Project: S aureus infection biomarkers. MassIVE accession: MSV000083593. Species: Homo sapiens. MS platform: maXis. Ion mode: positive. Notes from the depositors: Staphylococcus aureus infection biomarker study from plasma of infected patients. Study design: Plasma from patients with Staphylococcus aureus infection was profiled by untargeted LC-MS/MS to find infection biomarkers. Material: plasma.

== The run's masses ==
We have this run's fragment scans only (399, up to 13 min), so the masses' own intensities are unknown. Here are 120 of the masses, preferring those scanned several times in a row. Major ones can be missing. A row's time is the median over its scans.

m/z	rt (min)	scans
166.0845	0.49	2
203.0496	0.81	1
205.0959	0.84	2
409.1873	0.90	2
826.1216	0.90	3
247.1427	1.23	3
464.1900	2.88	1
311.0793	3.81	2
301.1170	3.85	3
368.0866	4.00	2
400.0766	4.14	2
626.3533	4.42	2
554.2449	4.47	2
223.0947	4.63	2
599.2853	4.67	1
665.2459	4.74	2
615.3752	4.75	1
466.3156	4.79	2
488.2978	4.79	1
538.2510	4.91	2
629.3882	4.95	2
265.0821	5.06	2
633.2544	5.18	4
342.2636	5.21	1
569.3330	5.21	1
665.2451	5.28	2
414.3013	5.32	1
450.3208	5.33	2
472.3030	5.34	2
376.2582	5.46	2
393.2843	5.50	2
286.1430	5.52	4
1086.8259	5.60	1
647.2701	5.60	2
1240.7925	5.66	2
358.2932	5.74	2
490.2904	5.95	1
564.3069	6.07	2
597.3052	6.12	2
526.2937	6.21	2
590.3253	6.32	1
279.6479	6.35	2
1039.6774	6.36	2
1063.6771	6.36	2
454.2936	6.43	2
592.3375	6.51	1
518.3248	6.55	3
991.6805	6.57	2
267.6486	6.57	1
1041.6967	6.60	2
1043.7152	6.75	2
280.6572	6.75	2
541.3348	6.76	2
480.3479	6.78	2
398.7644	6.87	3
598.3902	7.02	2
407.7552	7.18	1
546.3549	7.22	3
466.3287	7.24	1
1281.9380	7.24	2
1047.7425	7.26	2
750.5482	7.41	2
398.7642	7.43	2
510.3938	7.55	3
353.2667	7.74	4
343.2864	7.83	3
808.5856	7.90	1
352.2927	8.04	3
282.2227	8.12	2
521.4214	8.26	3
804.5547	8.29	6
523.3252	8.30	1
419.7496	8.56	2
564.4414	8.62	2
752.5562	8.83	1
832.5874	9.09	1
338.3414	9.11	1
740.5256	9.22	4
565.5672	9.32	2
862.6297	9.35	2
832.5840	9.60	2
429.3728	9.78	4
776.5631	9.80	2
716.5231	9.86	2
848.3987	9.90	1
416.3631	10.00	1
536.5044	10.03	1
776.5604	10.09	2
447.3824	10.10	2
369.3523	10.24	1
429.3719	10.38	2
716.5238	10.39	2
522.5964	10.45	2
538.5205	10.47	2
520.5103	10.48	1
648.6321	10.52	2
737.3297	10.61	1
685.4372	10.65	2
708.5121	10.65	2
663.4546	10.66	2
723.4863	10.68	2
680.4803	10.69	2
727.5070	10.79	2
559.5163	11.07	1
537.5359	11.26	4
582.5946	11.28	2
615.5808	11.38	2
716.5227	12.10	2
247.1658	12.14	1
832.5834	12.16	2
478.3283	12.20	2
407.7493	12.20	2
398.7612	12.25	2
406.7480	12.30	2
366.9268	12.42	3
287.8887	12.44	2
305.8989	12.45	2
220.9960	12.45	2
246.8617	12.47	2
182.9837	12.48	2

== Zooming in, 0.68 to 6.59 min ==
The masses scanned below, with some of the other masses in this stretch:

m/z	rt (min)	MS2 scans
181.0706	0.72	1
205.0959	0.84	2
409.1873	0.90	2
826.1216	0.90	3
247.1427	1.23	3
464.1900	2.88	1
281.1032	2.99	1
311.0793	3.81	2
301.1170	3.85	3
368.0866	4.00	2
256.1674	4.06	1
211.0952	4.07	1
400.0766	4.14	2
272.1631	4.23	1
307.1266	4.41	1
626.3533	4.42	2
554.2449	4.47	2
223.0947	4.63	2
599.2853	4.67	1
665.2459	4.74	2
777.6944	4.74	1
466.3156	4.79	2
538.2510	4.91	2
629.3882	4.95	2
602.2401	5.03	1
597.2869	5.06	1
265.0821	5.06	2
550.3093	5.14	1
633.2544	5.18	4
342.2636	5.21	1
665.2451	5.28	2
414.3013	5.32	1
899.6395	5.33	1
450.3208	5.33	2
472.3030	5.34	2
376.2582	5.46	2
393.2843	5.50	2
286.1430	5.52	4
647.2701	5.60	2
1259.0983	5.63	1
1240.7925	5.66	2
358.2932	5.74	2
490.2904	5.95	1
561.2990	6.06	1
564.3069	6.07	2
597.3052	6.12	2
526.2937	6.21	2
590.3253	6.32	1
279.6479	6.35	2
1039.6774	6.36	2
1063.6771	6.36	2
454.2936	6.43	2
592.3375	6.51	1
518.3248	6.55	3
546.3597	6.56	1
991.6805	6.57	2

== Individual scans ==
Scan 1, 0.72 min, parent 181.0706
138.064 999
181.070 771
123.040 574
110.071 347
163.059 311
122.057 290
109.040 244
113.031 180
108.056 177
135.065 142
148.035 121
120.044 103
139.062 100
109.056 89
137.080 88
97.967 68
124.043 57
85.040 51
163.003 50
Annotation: [M+H]+ of C7H8N4O2, probably Theobromine, Cn1cnc2c1c(=O)[nH]c(=O)n2C. Likely class: Imidazopyrimidines.
Peak assignments: 181.070 = C7H9N4O2+ (precursor); 163.059 = C7H7N4O+ loss of H2O; 138.064 = C6H8N3O+ loss of HNCO; 137.080 = C6H9N4+ loss of CO2; 135.065 = C6H7N4+ loss of CH2O2; 110.071 = C5H8N3+ loss of C2HNO2; 109.040 = C5H5N2O+ loss of C2H4N2O; 108.056 = C5H6N3+ loss of C2H3NO2; 85.040 = C3H5N2O+ loss of C4H4N2O
Ranked candidates for C7H8N4O2 [M+H]+: Theobromine, Cn1cnc2c1c(=O)[nH]c(=O)n2C, p=87%; none of these, p=13%

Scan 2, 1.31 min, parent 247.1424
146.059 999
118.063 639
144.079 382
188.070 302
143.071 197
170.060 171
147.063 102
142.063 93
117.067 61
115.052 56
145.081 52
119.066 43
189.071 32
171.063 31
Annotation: Ion formula C14H19N2O2+; adduct and structure open. Likely class: Carboxylic acids and derivatives.
Peak assignments: 188.070 = C11H10NO2+ loss of C3H9N; 170.060 = C11H8NO+; 146.059 = C9H8NO+; 144.079 = C10H10N+; 142.063 = C10H8N+; 118.063 = C8H8N+; 115.052 = C9H7+

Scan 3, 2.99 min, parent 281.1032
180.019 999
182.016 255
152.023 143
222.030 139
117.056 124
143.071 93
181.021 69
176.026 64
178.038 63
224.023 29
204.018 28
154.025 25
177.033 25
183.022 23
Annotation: Ion formula C14H18ClN2O2+; adduct and structure open. Likely class: Carboxylic acids and derivatives.
Peak assignments: 222.030 = C11H9ClNO2+ loss of C3H9N; 180.019 = C9H7ClNO+; 176.026 = C10H7ClN+

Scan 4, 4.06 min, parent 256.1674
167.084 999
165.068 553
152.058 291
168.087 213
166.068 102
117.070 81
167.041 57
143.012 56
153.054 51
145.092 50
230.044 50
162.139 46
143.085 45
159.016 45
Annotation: Candidate ion formulas, none certain: C17H22NO+, score 0.26; C10H27NO4P+, score 0.09. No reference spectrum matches.

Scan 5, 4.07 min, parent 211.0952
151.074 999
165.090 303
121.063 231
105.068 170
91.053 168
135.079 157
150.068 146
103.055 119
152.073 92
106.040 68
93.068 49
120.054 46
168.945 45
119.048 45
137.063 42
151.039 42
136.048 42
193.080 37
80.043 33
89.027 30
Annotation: Likely formula C11H14O4 ([M+H]+, ion C11H15O4+). Likely class: Phenylpropanoic acids.
Peak assignments: 165.090 = C10H13O2+ loss of CH2O2; 151.074 = C9H11O2+ loss of C2H4O2; 151.039 = C8H7O3+ loss of C3H8O; 135.079 = C9H11O+ loss of C2H4O3; 121.063 = C8H9O+ loss of C3H6O3; 119.048 = C8H7O+ loss of C3H8O3; 105.068 = C8H9+; 103.055 = C8H7+; 93.068 = C7H9+; 91.053 = C7H7+
Ranked candidates for C11H14O4 [M+H]+: 3-(3,5-dimethoxyphenyl)propanoic acid, COc1cc(CCC(=O)O)cc(OC)c1, p=26%; COc1ccc(CCC(=O)O)cc1OC, p=8%; none of these, p=66%

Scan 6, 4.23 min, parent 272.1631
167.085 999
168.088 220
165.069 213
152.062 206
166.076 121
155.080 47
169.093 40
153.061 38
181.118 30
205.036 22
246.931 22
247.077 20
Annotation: Ion formula C17H22NO2+; adduct and structure open. Likely class: Benzene and substituted derivatives.
Peak assignments: 167.085 = C13H11+

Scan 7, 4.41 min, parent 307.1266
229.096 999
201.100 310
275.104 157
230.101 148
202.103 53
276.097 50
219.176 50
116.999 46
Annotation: Ion formula C15H19N2O5+; adduct and structure open.
Peak assignments: 275.104 = C14H15N2O4+ loss of CH4O; 229.096 = C13H13N2O2+ loss of C2H6O3; 201.100 = C12H13N2O+

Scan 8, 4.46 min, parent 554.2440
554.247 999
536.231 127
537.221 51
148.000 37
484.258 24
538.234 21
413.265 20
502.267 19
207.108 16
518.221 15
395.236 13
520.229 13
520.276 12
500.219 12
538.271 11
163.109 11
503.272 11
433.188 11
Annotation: Neutral losses: H2O to 536.231, 2 H2O to 518.221. Candidate ion formulas, none certain: C31H35F3N3OS+, score 0.44. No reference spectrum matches.

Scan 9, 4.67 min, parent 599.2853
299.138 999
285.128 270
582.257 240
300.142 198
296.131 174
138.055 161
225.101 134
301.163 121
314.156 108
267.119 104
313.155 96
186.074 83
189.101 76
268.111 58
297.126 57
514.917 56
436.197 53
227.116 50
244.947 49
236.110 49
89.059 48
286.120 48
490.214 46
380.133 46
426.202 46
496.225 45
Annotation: Likely formula C34H38N4O6 ([M+H]+, ion C34H39N4O6+). Likely class: Tetrapyrroles and derivatives.
Peak assignments: 582.257 = C34H36N3O6+ loss of NH3; 496.225 = C30H30N3O4+; 299.138 = C17H19N2O3+; 297.126 = C22H17O+; 285.128 = C21H17O+; 268.111 = C20H14N+; 267.119 = C14H19O5+; 236.110 = C9H18NO6+; 227.116 = C14H15N2O+; 225.101 = C14H13N2O+; 189.101 = C11H13N2O+; 186.074 = C8H12NO4+; 138.055 = C7H8NO2+

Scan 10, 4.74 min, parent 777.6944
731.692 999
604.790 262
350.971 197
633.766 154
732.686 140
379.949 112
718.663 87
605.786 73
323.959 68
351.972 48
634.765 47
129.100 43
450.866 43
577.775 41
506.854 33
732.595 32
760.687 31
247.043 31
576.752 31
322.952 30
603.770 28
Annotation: Ion formula C47H94NaO6+; adduct and structure open. Likely class: Carboxylic acids and derivatives.
Peak assignments: 731.692 = C46H92NaO4+ loss of CH2O2

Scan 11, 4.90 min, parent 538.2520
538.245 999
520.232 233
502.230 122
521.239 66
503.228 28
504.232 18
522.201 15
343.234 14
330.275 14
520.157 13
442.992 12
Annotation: Neutral losses: 2 H2O to 502.230. Candidate ion formulas, none certain: C23H40NO13+, score 0.11. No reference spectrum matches.

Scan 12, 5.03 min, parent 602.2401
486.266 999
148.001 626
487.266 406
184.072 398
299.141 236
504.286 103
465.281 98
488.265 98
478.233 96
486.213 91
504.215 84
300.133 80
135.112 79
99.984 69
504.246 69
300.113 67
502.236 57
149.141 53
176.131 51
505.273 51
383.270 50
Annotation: [M+Na]+ of C26H45NO9S2; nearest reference CC(CCC(=O)NCCS(=O)(=O)O)C1CCC2C3C(O)CC4CC(OS(=O)(=O)O)CCC4(C)C3CCC12C, or a close isomer. Ambiguous: CC(CCC(=O)NCCS(=O)(=O)O)C1CCC2C3CCC4CC(OS(=O)(=O)O)CCC4(C)C3CC(O)C12C fits too.
Peak assignments: 505.273 = C26H42NaO8+ loss of H3NOS2

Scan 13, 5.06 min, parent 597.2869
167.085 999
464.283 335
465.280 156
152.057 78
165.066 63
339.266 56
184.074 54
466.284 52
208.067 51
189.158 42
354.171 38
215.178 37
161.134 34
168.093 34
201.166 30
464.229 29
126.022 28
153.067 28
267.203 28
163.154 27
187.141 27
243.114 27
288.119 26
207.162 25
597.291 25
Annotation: Comes out with scan 12, and together they fit one molecule, C26H45NO9S2, as [M+Na]+ there and [M+NH4]+ here. From this scan alone: [M+NH4]+ of C26H45NO9S2; probably taurodeoxycholic acid 3-sulfate, CC(CCC(=O)NCCS(=O)(=O)O)C1CCC2C3CCC4CC(OS(=O)(=O)O)CCC4(C)C3CC(O)C12C or a near isomer. Likely class: Steroids and steroid derivatives. Another ion of the same compound would help confirm this.
Peak assignments: 597.291 = C26H49N2O9S2+ (precursor); 189.158 = C9H21N2O2+; 165.066 = C8H9N2O2+

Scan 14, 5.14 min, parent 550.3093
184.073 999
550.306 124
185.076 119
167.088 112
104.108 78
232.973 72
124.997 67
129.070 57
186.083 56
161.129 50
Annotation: Ion formula C26H49NO9P+; adduct and structure open. Likely class: Glycerophospholipids.
Peak assignments: 550.306 = C26H49NO9P+ (precursor); 129.070 = C10H9+; 124.997 = C2H6O4P+; 104.108 = C5H14NO+

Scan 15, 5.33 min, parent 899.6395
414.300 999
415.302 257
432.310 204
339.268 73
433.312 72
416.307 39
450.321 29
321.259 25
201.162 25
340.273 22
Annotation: Ion formula C52H87N2O10+; adduct and structure open. Likely class: Steroids and steroid derivatives.
Peak assignments: 432.310 = C26H42NO4+; 414.300 = C26H40NO3+; 339.268 = C24H35O+

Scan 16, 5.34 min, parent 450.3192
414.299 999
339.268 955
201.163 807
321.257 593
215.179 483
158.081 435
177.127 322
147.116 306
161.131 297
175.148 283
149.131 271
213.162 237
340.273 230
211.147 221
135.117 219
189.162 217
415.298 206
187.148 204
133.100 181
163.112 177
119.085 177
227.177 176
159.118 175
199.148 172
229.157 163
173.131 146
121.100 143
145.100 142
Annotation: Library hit: Glycoursodeoxycholic acid; C26H43NO5; [M+H]+; C12C(O)CC3CC(O)CCC3(C)C1CCC1(C)C(C(C)CCC(=O)NCC(=O)O)CCC21. Could also be glycodeoxycholic acid (CC(CCC(=O)NCC(=O)O)C1CCC2C3CCC4CC(O)CCC4(C)C3CC(O)C12C). Class: Lipids and lipid-like molecules / Steroids and steroid derivatives.
Peak assignments: 414.299 = C26H40NO3+ loss of 2 H2O; 339.268 = C24H35O+; 321.257 = C24H33+; 229.157 = C16H21O+; 227.177 = C17H23+; 215.179 = C16H23+; 213.162 = C16H21+; 211.147 = C16H19+; 201.163 = C15H21+; 199.148 = C15H19+; 189.162 = C14H21+; 187.148 = C14H19+; 177.127 = C12H17O+; 175.148 = C13H19+; 173.131 = C13H17+; 163.112 = C11H15O+; 161.131 = C12H17+; 159.118 = C12H15+; 158.081 = C7H12NO3+; 149.131 = C11H17+; 147.116 = C11H15+; 145.100 = C11H13+; 135.117 = C10H15+; 133.100 = C10H13+; 121.100 = C9H13+; 119.085 = C9H11+

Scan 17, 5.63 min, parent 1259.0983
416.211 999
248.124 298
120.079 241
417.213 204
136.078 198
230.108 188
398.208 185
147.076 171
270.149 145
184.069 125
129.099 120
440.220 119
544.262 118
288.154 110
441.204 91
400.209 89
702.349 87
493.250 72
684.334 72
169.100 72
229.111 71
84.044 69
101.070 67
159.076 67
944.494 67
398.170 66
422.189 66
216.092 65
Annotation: By mass alone: 101.070 C4H9N2O+. No confident formula. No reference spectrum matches.

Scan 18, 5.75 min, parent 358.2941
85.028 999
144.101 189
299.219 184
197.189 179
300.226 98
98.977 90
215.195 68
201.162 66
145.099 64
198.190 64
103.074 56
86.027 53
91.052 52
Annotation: Level 3: CAR 13:0 | C20H39NO4 | [M+H]+.
Peak assignments: 299.219 = C17H31O4+ loss of C3H9N; 197.189 = C13H25O+; 145.099 = C11H13+; 144.101 = C7H14NO2+; 103.074 = C5H11O2+; 91.052 = C7H7+; 85.028 = C4H5O2+

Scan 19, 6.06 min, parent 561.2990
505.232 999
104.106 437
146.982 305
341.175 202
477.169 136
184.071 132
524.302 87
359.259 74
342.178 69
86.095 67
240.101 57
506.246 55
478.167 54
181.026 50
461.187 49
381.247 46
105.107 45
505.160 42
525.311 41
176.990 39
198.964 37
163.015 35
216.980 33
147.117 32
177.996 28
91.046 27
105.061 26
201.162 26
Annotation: Neutral losses: C4H8 to 505.232. By mass alone: 104.106 C5H14NO+, 86.095 C5H12N+. Possible markers: 104.106 (choline). No confident formula. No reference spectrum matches.

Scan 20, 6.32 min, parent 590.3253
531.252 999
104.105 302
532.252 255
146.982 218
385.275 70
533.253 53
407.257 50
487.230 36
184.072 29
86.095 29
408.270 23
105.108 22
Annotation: Tentatively the lipid LPC 22:6 (C30H50NO7P, [M+Na]+).
Peak assignments: 531.252 = C27H41NaO7P+ loss of C3H9N; 104.105 = C5H14NO+

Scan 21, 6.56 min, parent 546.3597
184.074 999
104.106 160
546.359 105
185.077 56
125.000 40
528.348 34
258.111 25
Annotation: Ion formula C28H53NO7P+; adduct and structure open. Likely class: Glycerophospholipids.
Peak assignments: 546.359 = C28H53NO7P+ (precursor); 125.000 = C2H6O4P+; 104.106 = C5H14NO+

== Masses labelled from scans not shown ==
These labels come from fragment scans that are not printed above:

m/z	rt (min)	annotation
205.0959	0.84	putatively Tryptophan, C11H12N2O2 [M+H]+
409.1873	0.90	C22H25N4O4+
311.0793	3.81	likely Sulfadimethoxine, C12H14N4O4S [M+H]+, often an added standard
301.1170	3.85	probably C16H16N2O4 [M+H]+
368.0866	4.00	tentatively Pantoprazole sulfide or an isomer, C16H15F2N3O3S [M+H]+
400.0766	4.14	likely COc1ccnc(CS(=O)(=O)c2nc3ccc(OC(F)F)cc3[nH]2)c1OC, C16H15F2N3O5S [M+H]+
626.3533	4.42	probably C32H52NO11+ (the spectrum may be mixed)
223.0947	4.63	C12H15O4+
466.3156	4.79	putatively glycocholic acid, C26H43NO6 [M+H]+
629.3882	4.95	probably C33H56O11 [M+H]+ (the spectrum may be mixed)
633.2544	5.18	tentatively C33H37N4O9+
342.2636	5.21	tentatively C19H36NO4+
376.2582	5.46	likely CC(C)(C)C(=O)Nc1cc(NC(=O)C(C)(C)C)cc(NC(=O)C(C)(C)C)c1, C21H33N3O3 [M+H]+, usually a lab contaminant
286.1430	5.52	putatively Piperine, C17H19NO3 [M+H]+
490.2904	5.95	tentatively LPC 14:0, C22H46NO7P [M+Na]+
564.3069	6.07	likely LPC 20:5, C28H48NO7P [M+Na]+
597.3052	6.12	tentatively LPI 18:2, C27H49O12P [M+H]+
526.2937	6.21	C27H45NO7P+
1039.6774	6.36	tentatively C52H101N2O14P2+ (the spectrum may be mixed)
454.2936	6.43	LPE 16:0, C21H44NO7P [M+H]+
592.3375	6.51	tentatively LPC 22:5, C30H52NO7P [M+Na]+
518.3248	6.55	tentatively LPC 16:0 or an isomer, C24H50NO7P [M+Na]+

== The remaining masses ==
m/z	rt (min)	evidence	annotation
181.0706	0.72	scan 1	likely Theobromine, C7H8N4O2 [M+H]+
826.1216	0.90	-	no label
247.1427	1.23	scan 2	C14H19N2O2+
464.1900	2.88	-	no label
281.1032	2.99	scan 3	C14H18ClN2O2+
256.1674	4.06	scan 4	no label
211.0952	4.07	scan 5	probably C11H14O4 [M+H]+
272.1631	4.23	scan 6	C17H22NO2+
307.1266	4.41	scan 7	C15H19N2O5+
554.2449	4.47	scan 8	no label
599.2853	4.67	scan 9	probably C34H38N4O6 [M+H]+
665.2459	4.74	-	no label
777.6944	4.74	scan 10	C47H94NaO6+
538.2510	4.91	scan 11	no label
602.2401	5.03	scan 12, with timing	tentatively CC(CCC(=O)NCCS(=O)(=O)O)C1CCC2C3C(O)CC4CC(OS(=O)(=O)O)CCC4(C)C3CCC12C or an isomer, C26H45NO9S2 [M+Na]+, though it may just be [M+Na]+ of the molecule that gives 597.2869 (likely taurodeoxycholic acid 3-sulfate or an isomer)
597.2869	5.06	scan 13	likely taurodeoxycholic acid 3-sulfate or an isomer, C26H45NO9S2 [M+NH4]+
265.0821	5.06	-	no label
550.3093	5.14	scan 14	C26H49NO9P+
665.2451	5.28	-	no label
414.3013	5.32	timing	probably [M+H-2H2O]+ of the molecule that gives 450.3208 (putatively Glycoursodeoxycholic acid or an isomer)
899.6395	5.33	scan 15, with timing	probably [2M+H]+ of the molecule that gives 450.3208 (putatively Glycoursodeoxycholic acid or an isomer)
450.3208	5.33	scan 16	putatively Glycoursodeoxycholic acid or an isomer, C26H43NO5 [M+H]+
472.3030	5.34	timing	probably [M+Na]+ of the molecule that gives 450.3208 (putatively Glycoursodeoxycholic acid or an isomer)
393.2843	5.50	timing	probably [M+NH4]+ of the molecule that gives 376.2582 (C21H33N3O3), usually a lab contaminant
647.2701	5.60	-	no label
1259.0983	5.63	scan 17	no label
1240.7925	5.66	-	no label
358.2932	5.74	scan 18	CAR 13:0, C20H39NO4 [M+H]+
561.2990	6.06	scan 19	no label
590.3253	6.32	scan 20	tentatively LPC 22:6, C30H50NO7P [M+Na]+
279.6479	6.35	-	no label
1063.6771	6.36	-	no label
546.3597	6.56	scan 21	C28H53NO7P+
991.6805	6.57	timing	probably [2M+H]+ of the molecule that gives 518.3248 (tentatively LPC 16:0 or an isomer)

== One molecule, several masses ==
- At 5.33 min, 4 masses probably come from one molecule, putatively Glycoursodeoxycholic acid or an isomer (C26H43NO5): 450.3208 [M+H]+, 472.3030 [M+Na]+, 414.3013 [M+H-2H2O]+ and 899.6395 [2M+H]+.
- At 5.46 min, 2 masses probably come from one molecule, likely CC(C)(C)C(=O)Nc1cc(NC(=O)C(C)(C)C)cc(NC(=O)C(C)(C)C)c1 (C21H33N3O3), usually a lab contaminant: 376.2582 [M+H]+ and 393.2843 [M+NH4]+.
- At 6.55 min, 2 masses probably come from one molecule, tentatively LPC 16:0 or an isomer (C24H50NO7P): 518.3248 [M+Na]+ and 991.6805 [2M+H]+.